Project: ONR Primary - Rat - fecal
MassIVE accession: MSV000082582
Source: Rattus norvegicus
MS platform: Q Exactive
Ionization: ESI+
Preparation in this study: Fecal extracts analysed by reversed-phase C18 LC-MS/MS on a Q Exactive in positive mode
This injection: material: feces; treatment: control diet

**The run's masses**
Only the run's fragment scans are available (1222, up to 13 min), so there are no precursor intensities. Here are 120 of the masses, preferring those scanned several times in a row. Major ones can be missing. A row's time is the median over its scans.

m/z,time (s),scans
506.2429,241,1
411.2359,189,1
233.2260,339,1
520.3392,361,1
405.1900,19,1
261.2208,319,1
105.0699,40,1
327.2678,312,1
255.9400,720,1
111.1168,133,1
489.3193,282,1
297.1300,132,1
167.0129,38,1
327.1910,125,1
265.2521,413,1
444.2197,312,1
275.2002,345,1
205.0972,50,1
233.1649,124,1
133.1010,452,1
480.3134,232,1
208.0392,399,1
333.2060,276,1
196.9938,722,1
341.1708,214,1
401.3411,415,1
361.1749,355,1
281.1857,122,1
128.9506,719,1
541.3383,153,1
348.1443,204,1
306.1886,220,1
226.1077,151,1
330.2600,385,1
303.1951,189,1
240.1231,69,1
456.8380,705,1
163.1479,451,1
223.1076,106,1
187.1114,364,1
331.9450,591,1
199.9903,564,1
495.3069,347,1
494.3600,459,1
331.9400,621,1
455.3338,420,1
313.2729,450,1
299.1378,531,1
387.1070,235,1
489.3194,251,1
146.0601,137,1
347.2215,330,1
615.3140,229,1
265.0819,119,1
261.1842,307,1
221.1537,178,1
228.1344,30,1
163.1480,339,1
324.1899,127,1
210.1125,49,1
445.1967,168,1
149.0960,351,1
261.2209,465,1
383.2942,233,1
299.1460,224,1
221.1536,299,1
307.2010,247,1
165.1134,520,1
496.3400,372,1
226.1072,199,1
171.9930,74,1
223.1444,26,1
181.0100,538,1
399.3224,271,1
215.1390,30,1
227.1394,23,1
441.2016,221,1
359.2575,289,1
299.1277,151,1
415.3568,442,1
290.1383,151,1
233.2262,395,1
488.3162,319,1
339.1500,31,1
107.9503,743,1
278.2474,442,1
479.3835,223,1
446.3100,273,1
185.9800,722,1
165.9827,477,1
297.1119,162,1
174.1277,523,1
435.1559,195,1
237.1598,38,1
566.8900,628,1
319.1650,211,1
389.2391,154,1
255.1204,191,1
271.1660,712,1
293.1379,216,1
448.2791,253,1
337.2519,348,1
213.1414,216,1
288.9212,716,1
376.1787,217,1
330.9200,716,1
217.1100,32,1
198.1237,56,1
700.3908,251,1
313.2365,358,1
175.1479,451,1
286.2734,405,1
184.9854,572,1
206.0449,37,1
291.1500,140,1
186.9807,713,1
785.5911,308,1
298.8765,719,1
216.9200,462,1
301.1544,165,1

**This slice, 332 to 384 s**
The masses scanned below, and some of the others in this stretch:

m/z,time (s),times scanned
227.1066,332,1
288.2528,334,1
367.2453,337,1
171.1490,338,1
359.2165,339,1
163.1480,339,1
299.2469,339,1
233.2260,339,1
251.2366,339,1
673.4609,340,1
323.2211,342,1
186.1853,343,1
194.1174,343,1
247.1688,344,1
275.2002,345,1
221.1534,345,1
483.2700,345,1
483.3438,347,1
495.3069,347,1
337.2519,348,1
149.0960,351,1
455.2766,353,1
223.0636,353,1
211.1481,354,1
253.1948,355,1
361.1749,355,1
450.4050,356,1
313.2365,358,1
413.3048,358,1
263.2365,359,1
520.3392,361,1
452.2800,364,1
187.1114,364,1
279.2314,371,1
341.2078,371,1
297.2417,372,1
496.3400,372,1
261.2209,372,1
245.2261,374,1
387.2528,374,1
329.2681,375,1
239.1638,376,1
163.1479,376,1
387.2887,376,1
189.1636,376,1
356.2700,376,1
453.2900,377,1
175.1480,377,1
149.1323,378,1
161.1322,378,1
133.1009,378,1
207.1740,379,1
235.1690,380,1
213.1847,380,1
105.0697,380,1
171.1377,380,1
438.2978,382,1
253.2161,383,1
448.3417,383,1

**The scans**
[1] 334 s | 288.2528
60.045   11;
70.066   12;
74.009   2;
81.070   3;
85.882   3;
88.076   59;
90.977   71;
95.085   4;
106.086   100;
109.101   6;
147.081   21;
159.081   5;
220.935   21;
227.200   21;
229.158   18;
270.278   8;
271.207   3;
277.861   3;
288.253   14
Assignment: Lauryl diethanolamide, CCCCCCCCCCCC(=O)N(CCO)CCO or a close isomer (C16H33NO3, [M+H]+).
Assigned peaks: m/z 288.253 C16H34NO3+ precursor | m/z 227.200 C14H27O2+ (C2H7NO lost) | m/z 109.101 C8H13+ | m/z 106.086 C4H12NO2+ (C12H22O lost) | m/z 95.085 C7H11+ | m/z 88.076 C4H10NO+ | m/z 70.066 C4H8N+ | m/z 60.045 C2H6NO+

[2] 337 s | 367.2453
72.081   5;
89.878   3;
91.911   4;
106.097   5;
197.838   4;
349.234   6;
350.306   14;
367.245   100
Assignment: The ion is C19H36NaO5+. This scan alone may not settle the call.

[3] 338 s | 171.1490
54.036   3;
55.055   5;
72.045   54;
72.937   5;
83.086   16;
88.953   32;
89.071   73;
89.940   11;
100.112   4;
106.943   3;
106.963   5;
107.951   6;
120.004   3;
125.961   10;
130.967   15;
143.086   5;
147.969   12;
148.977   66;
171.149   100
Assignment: The ion is C9H19N2O+.

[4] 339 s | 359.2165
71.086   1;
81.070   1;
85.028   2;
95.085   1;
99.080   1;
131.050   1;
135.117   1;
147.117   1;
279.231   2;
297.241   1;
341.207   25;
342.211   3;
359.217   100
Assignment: Best ion formula, uncertain: C17H31N2O6+. This scan alone may not settle the call.
Assigned peaks: m/z 359.217 C17H31N2O6+ precursor | m/z 341.207 C17H29N2O5+ (H2O lost) | m/z 85.028 C4H5O2+
Structure candidates for C17H30N2O6 [M+H]+, most likely first: CC1NC(CNC(=O)CC2(CC(=O)O)CCCCC2)C(O)C(O)C1O, p=0.17 | CCC12CN3CC(CC)(CN(C1)C3C(O)C(O)C(O)C(O)CO)C2=O, p=0.04 | COC(C(=O)NC1CCCNC1=O)C(O)C(O)C(O)C=CC(C)(C)C, p=0.03 | something else, p=0.76

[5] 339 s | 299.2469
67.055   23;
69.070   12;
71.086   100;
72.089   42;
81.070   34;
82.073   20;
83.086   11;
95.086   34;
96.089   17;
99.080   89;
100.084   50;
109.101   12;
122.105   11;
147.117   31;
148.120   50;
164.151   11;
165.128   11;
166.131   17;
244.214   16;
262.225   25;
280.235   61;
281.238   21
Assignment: Fragments with one fitting formula: 147.117 C11H15+, 109.101 C8H13+, 95.086 C7H11+, 83.086 C6H11+, 81.070 C6H9+, 71.086 C5H11+, 69.070 C5H9+, 67.055 C5H7+. No confident formula. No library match.

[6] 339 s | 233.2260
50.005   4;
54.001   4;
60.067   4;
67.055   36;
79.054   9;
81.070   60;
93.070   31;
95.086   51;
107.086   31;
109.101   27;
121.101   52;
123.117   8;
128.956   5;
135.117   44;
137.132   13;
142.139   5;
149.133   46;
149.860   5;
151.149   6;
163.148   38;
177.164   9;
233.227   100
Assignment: The ion is C17H29+.
Assigned peaks: m/z 233.227 C17H29+ precursor | m/z 177.164 C13H21+ (C4H8 lost) | m/z 163.148 C12H19+ (C5H10 lost) | m/z 151.149 C11H19+ (C6H10 lost) | m/z 149.133 C11H17+ (C6H12 lost) | m/z 137.132 C10H17+ (C7H12 lost) | m/z 135.117 C10H15+ (C7H14 lost) | m/z 123.117 C9H15+ (C8H14 lost) | m/z 121.101 C9H13+ (C8H16 lost) | m/z 109.101 C8H13+ (C9H16 lost) | m/z 107.086 C8H11+ (C9H18 lost) | m/z 95.086 C7H11+ (C10H18 lost) | m/z 93.070 C7H9+ (C10H20 lost) | m/z 81.070 C6H9+ (C11H20 lost) | m/z 79.054 C6H7+ (C11H22 lost) | m/z 67.055 C5H7+ (C12H22 lost)
Structure candidates for C17H30O [M+H-H2O]+, most likely first: heptadeca-7,9,12-trien-6-ol, CCCCC=CCC=CC=CC(O)CCCCC, p=0.08 | C=CCCCCCC(O)C=CC=CCCCCC (in silico), p=0.04 | something else, p=0.88

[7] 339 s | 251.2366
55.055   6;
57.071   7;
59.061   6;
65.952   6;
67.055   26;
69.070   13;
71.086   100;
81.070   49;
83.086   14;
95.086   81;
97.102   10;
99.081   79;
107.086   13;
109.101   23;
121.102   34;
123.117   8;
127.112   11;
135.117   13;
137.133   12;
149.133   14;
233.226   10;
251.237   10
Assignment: The ion is C17H31O+.
Assigned peaks: m/z 251.237 C17H31O+ precursor | m/z 233.226 C17H29+ (H2O lost) | m/z 149.133 C11H17+ (C6H14O lost) | m/z 137.133 C10H17+ (C7H14O lost) | m/z 135.117 C10H15+ (C7H16O lost) | m/z 127.112 C8H15O+ (C9H16 lost) | m/z 123.117 C9H15+ (C8H16O lost) | m/z 121.102 C9H13+ (C8H18O lost) | m/z 109.101 C8H13+ (C9H18O lost) | m/z 107.086 C8H11+ (C9H20O lost) | m/z 99.081 C6H11O+ (C11H20 lost) | m/z 97.102 C7H13+ (C10H18O lost) | m/z 95.086 C7H11+ (C10H20O lost) | m/z 83.086 C6H11+ (C11H20O lost) | m/z 81.070 C6H9+ (C11H22O lost) | m/z 71.086 C5H11+ (C12H20O lost) | m/z 69.070 C5H9+ (C12H22O lost) | m/z 67.055 C5H7+ (C12H24O lost) | m/z 57.071 C4H9+ (C13H22O lost) | m/z 55.055 C4H7+ (C13H24O lost)

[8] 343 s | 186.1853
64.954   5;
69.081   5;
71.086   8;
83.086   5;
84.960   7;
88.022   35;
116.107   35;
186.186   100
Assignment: C11H24NO+; most likely C11H23NO as [M+H]+. No structure assigned.

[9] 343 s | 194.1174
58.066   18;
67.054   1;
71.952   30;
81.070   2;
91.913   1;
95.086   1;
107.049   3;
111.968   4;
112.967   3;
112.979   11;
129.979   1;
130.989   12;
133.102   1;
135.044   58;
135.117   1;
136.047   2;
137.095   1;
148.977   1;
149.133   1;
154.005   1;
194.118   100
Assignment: C11H16NO2+; most likely C11H16NO2 as [M]+. No structure assigned.
Assigned peaks: m/z 194.118 C11H16NO2+ precursor | m/z 135.044 C8H7O2+ (C3H9N lost) | m/z 107.049 C7H7O+ (C4H9NO lost) | m/z 58.066 C3H8N+ (C8H8O2 lost)
Structure candidates for C11H16NO2 [M]+, most likely first: (4-carboxyphenyl)methyl-trimethylazanium, C[N+](C)(C)Cc1ccc(C(=O)O)cc1, p=0.48 | (3-carboxyphenyl)methyl-trimethylazanium, C[N+](C)(C)Cc1cccc(C(=O)O)c1, p=0.03 | something else, p=0.49

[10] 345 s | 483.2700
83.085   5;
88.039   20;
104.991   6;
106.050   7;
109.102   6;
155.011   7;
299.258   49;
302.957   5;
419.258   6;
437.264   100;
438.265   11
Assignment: Neutral losses: CH2O2 to 437.264. Fragments with one fitting formula: 109.102 C8H13+, 106.050 C3H8NO3+, 88.039 C3H6NO2+. No confident formula. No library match.

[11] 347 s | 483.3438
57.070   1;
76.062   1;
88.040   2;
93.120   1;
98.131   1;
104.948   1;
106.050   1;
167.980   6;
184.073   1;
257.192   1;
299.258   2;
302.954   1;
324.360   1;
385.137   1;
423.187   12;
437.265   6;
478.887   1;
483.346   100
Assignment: Fragments with one fitting formula: 106.050 C3H8NO3+, 88.040 C3H6NO2+, 57.070 C4H9+. No confident formula. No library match.

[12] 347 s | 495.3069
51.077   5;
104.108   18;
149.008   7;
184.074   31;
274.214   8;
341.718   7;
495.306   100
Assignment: Fragments with one fitting formula: 104.108 C5H14NO+. Commonly read as 104.108 (choline), though other structures fit. Tentative formulas, best first: C26H43N2O7+, score 0.09. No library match.

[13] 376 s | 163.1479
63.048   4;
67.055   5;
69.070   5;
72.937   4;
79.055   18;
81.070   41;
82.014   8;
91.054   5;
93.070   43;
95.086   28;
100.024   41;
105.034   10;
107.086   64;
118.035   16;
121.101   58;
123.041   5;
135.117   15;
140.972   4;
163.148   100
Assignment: The ion is C12H19+.
Assigned peaks: m/z 163.148 C12H19+ precursor | m/z 135.117 C10H15+ (C2H4 lost) | m/z 121.101 C9H13+ (C3H6 lost) | m/z 107.086 C8H11+ (C4H8 lost) | m/z 95.086 C7H11+ (C5H8 lost) | m/z 93.070 C7H9+ (C5H10 lost) | m/z 91.054 C7H7+ (C5H12 lost) | m/z 81.070 C6H9+ (C6H10 lost) | m/z 79.055 C6H7+ (C6H12 lost) | m/z 69.070 C5H9+ (C7H10 lost) | m/z 67.055 C5H7+ (C7H12 lost)

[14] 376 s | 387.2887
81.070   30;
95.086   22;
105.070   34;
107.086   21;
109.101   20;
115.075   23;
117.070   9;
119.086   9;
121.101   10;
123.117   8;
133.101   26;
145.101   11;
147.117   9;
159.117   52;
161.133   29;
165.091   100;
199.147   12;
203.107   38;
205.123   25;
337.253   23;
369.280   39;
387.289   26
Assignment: The ion is C25H39O3+.
Assigned peaks: m/z 387.289 C25H39O3+ precursor | m/z 369.280 C25H37O2+ (H2O lost) | m/z 337.253 C24H33O+ | m/z 205.123 C13H17O2+ (C12H22O lost) | m/z 203.107 C13H15O2+ (C12H24O lost) | m/z 199.147 C15H19+ (C10H20O3 lost) | m/z 165.091 C10H13O2+ | m/z 161.133 C12H17+ | m/z 159.117 C12H15+ | m/z 147.117 C11H15+ | m/z 145.101 C11H13+ | m/z 133.101 C10H13+ | m/z 123.117 C9H15+ | m/z 121.101 C9H13+ | m/z 119.086 C9H11+ | m/z 117.070 C9H9+ | m/z 115.075 C6H11O2+ | m/z 109.101 C8H13+ | m/z 107.086 C8H11+ | m/z 105.070 C8H9+ | m/z 95.086 C7H11+ | m/z 81.070 C6H9+

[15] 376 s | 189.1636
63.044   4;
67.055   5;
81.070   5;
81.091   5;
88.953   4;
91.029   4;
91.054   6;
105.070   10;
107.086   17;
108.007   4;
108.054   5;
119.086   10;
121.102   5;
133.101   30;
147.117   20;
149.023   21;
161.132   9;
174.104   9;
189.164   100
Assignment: The ion is C14H21+.
Assigned peaks: m/z 189.164 C14H21+ precursor | m/z 161.132 C12H17+ (C2H4 lost) | m/z 147.117 C11H15+ (C3H6 lost) | m/z 133.101 C10H13+ (C4H8 lost) | m/z 121.102 C9H13+ (C5H8 lost) | m/z 119.086 C9H11+ (C5H10 lost) | m/z 107.086 C8H11+ (C6H10 lost) | m/z 105.070 C8H9+ (C6H12 lost) | m/z 91.054 C7H7+ (C7H14 lost) | m/z 81.070 C6H9+ (C8H12 lost) | m/z 67.055 C5H7+ (C9H14 lost)
Structure candidates for C14H22O [M+H-H2O]+, most likely first: C=C(C)C1CCC2(C)CCC(O)C=C2C1, p=0.07 | CC1(O)CCC2C=CCC3C(C21)C3(C)C (in silico), p=0.03 | CC1=CC2(C=CC(C)O2)C(C(C)C)CC1, p=0.03 | something else, p=0.87

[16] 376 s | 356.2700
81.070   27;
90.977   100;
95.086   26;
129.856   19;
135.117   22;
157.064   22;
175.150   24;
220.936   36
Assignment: Fragments with one fitting formula: 135.117 C10H15+, 95.086 C7H11+, 81.070 C6H9+. No confident formula. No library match.

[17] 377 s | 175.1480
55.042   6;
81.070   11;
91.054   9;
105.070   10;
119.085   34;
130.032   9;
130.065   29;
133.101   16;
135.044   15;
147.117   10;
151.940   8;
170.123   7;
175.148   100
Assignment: The ion is C13H19+.
Assigned peaks: m/z 175.148 C13H19+ precursor | m/z 147.117 C11H15+ (C2H4 lost) | m/z 133.101 C10H13+ (C3H6 lost) | m/z 119.085 C9H11+ (C4H8 lost) | m/z 105.070 C8H9+ (C5H10 lost) | m/z 91.054 C7H7+ (C6H12 lost) | m/z 81.070 C6H9+ (C7H10 lost)

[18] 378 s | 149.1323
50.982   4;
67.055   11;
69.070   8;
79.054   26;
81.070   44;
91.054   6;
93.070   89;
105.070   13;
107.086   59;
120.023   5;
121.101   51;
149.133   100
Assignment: The ion is C11H17+.
Assigned peaks: m/z 149.133 C11H17+ precursor | m/z 121.101 C9H13+ (C2H4 lost) | m/z 107.086 C8H11+ (C3H6 lost) | m/z 105.070 C8H9+ (C3H8 lost) | m/z 93.070 C7H9+ (C4H8 lost) | m/z 91.054 C7H7+ (C4H10 lost) | m/z 81.070 C6H9+ (C5H8 lost) | m/z 79.054 C6H7+ (C5H10 lost) | m/z 69.070 C5H9+ (C6H8 lost) | m/z 67.055 C5H7+ (C6H10 lost)

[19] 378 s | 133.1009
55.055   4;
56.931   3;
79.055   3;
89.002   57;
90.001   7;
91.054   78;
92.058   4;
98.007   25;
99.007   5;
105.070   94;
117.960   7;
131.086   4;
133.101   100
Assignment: The ion is C10H13+.
Assigned peaks: m/z 133.101 C10H13+ precursor | m/z 105.070 C8H9+ (C2H4 lost) | m/z 91.054 C7H7+ (C3H6 lost) | m/z 55.055 C4H7+ (C6H6 lost)

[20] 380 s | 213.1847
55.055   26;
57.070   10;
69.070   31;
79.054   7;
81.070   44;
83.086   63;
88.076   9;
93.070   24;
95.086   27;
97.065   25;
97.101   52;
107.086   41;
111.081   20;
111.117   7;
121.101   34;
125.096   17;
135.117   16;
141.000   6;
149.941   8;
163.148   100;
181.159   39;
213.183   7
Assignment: The ion is C13H25O2+.
Assigned peaks: m/z 213.183 C13H25O2+ precursor | m/z 181.159 C12H21O+ (CH4O lost) | m/z 163.148 C12H19+ | m/z 135.117 C10H15+ | m/z 125.096 C8H13O+ (C5H12O lost) | m/z 111.117 C8H15+ (C5H10O2 lost) | m/z 111.081 C7H11O+ (C6H14O lost) | m/z 107.086 C8H11+ | m/z 97.101 C7H13+ (C6H12O2 lost) | m/z 97.065 C6H9O+ (C7H16O lost) | m/z 95.086 C7H11+ (C6H14O2 lost) | m/z 93.070 C7H9+ | m/z 83.086 C6H11+ (C7H14O2 lost) | m/z 81.070 C6H9+ (C7H16O2 lost) | m/z 79.054 C6H7+ | m/z 69.070 C5H9+ (C8H16O2 lost) | m/z 57.070 C4H9+ (C9H16O2 lost) | m/z 55.055 C4H7+ (C9H18O2 lost)
Structure candidates for C13H26O3 [M+H-H2O]+, most likely first: methyl 5-hydroxydodecanoate, CCCCCCCC(O)CCCC(=O)OC, p=0.07 | methyl 10-hydroxydodecanoate, CCC(O)CCCCCCCCC(=O)OC, p=0.05 | methyl 4-hydroxydodecanoate, CCCCCCCCC(O)CCC(=O)OC, p=0.03 | something else, p=0.85

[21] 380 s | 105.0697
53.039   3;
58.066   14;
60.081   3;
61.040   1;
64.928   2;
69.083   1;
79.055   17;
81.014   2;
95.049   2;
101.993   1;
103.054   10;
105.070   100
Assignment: The ion is C8H9+.

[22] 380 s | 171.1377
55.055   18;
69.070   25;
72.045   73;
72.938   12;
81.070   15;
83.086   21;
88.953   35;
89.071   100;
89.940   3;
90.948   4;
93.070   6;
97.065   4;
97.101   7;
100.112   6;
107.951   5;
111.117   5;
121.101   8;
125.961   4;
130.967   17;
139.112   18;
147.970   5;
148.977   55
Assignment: C10H19O2+; most likely C10H18O2 as [M+H]+. No structure assigned. Much of the strong signal is not assigned to this ion.

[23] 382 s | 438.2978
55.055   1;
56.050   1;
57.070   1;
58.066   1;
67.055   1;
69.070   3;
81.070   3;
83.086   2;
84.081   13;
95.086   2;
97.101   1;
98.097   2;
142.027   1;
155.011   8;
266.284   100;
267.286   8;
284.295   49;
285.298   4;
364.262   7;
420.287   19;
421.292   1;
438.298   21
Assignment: [M+H]+ of LPE O-16:1, C21H44NO6P; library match, given at the level the spectrum supports. The chain is known only by its carbons and double bonds.
Assigned peaks: m/z 438.298 C21H45NO6P+ precursor | m/z 420.287 C21H43NO5P+ (H2O lost) | m/z 364.262 C18H39NO4P+ (C3H6O2 lost) | m/z 284.295 C18H38NO+ (C3H7O5P lost) | m/z 266.284 C18H36N+ (C3H9O6P lost) | m/z 155.011 C3H8O5P+ | m/z 142.027 C2H9NO4P+ | m/z 98.097 C6H12N+ | m/z 97.101 C7H13+ | m/z 95.086 C7H11+ | m/z 84.081 C5H10N+ | m/z 83.086 C6H11+ | m/z 81.070 C6H9+

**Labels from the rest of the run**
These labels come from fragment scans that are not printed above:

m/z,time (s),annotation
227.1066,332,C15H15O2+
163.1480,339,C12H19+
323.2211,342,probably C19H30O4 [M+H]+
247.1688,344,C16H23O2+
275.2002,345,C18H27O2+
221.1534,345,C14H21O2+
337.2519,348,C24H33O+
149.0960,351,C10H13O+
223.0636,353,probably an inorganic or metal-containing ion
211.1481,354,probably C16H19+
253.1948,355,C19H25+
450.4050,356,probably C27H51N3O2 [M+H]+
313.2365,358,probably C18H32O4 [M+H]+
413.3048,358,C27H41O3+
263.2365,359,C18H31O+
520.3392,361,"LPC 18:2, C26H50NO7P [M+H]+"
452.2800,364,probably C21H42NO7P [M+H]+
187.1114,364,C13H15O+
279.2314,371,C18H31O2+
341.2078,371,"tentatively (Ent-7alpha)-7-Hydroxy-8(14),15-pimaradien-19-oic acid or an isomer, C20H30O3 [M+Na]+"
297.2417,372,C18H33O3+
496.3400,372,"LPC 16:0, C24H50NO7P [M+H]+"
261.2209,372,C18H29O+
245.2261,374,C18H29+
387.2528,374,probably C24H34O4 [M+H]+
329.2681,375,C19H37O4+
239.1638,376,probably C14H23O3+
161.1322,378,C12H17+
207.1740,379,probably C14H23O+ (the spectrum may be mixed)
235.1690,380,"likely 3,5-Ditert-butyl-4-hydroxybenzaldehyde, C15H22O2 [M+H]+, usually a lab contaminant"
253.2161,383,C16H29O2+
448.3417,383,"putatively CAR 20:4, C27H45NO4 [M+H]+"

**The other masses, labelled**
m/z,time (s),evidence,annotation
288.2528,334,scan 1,"Lauryl diethanolamide or an isomer, C16H33NO3 [M+H]+, usually a lab contaminant"
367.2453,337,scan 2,probably C19H36NaO5+
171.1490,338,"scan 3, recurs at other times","probably C9H19N2O+ (perhaps background, or a peak's tail)"
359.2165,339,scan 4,tentatively C17H31N2O6+
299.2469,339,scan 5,unlabelled
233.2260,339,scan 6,C17H29+
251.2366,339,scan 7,C17H31O+
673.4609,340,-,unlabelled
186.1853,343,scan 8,probably C11H23NO [M+H]+
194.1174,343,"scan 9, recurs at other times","probably C11H16NO2 [M]+ (perhaps background, or a peak's tail)"
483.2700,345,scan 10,unlabelled
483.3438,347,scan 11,unlabelled
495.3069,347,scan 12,unlabelled
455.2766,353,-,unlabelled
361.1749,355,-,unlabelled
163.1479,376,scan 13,C12H19+
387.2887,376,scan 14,C25H39O3+
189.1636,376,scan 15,C14H21+
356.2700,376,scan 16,unlabelled
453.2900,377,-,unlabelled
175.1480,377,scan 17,C13H19+
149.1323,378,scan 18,C11H17+
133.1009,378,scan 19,C10H13+
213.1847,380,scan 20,C13H25O2+
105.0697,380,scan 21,probably C8H9+
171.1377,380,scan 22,probably C10H18O2 [M+H]+ (the spectrum may be mixed)
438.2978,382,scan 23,"putatively LPE O-16:1, C21H44NO6P [M+H]+"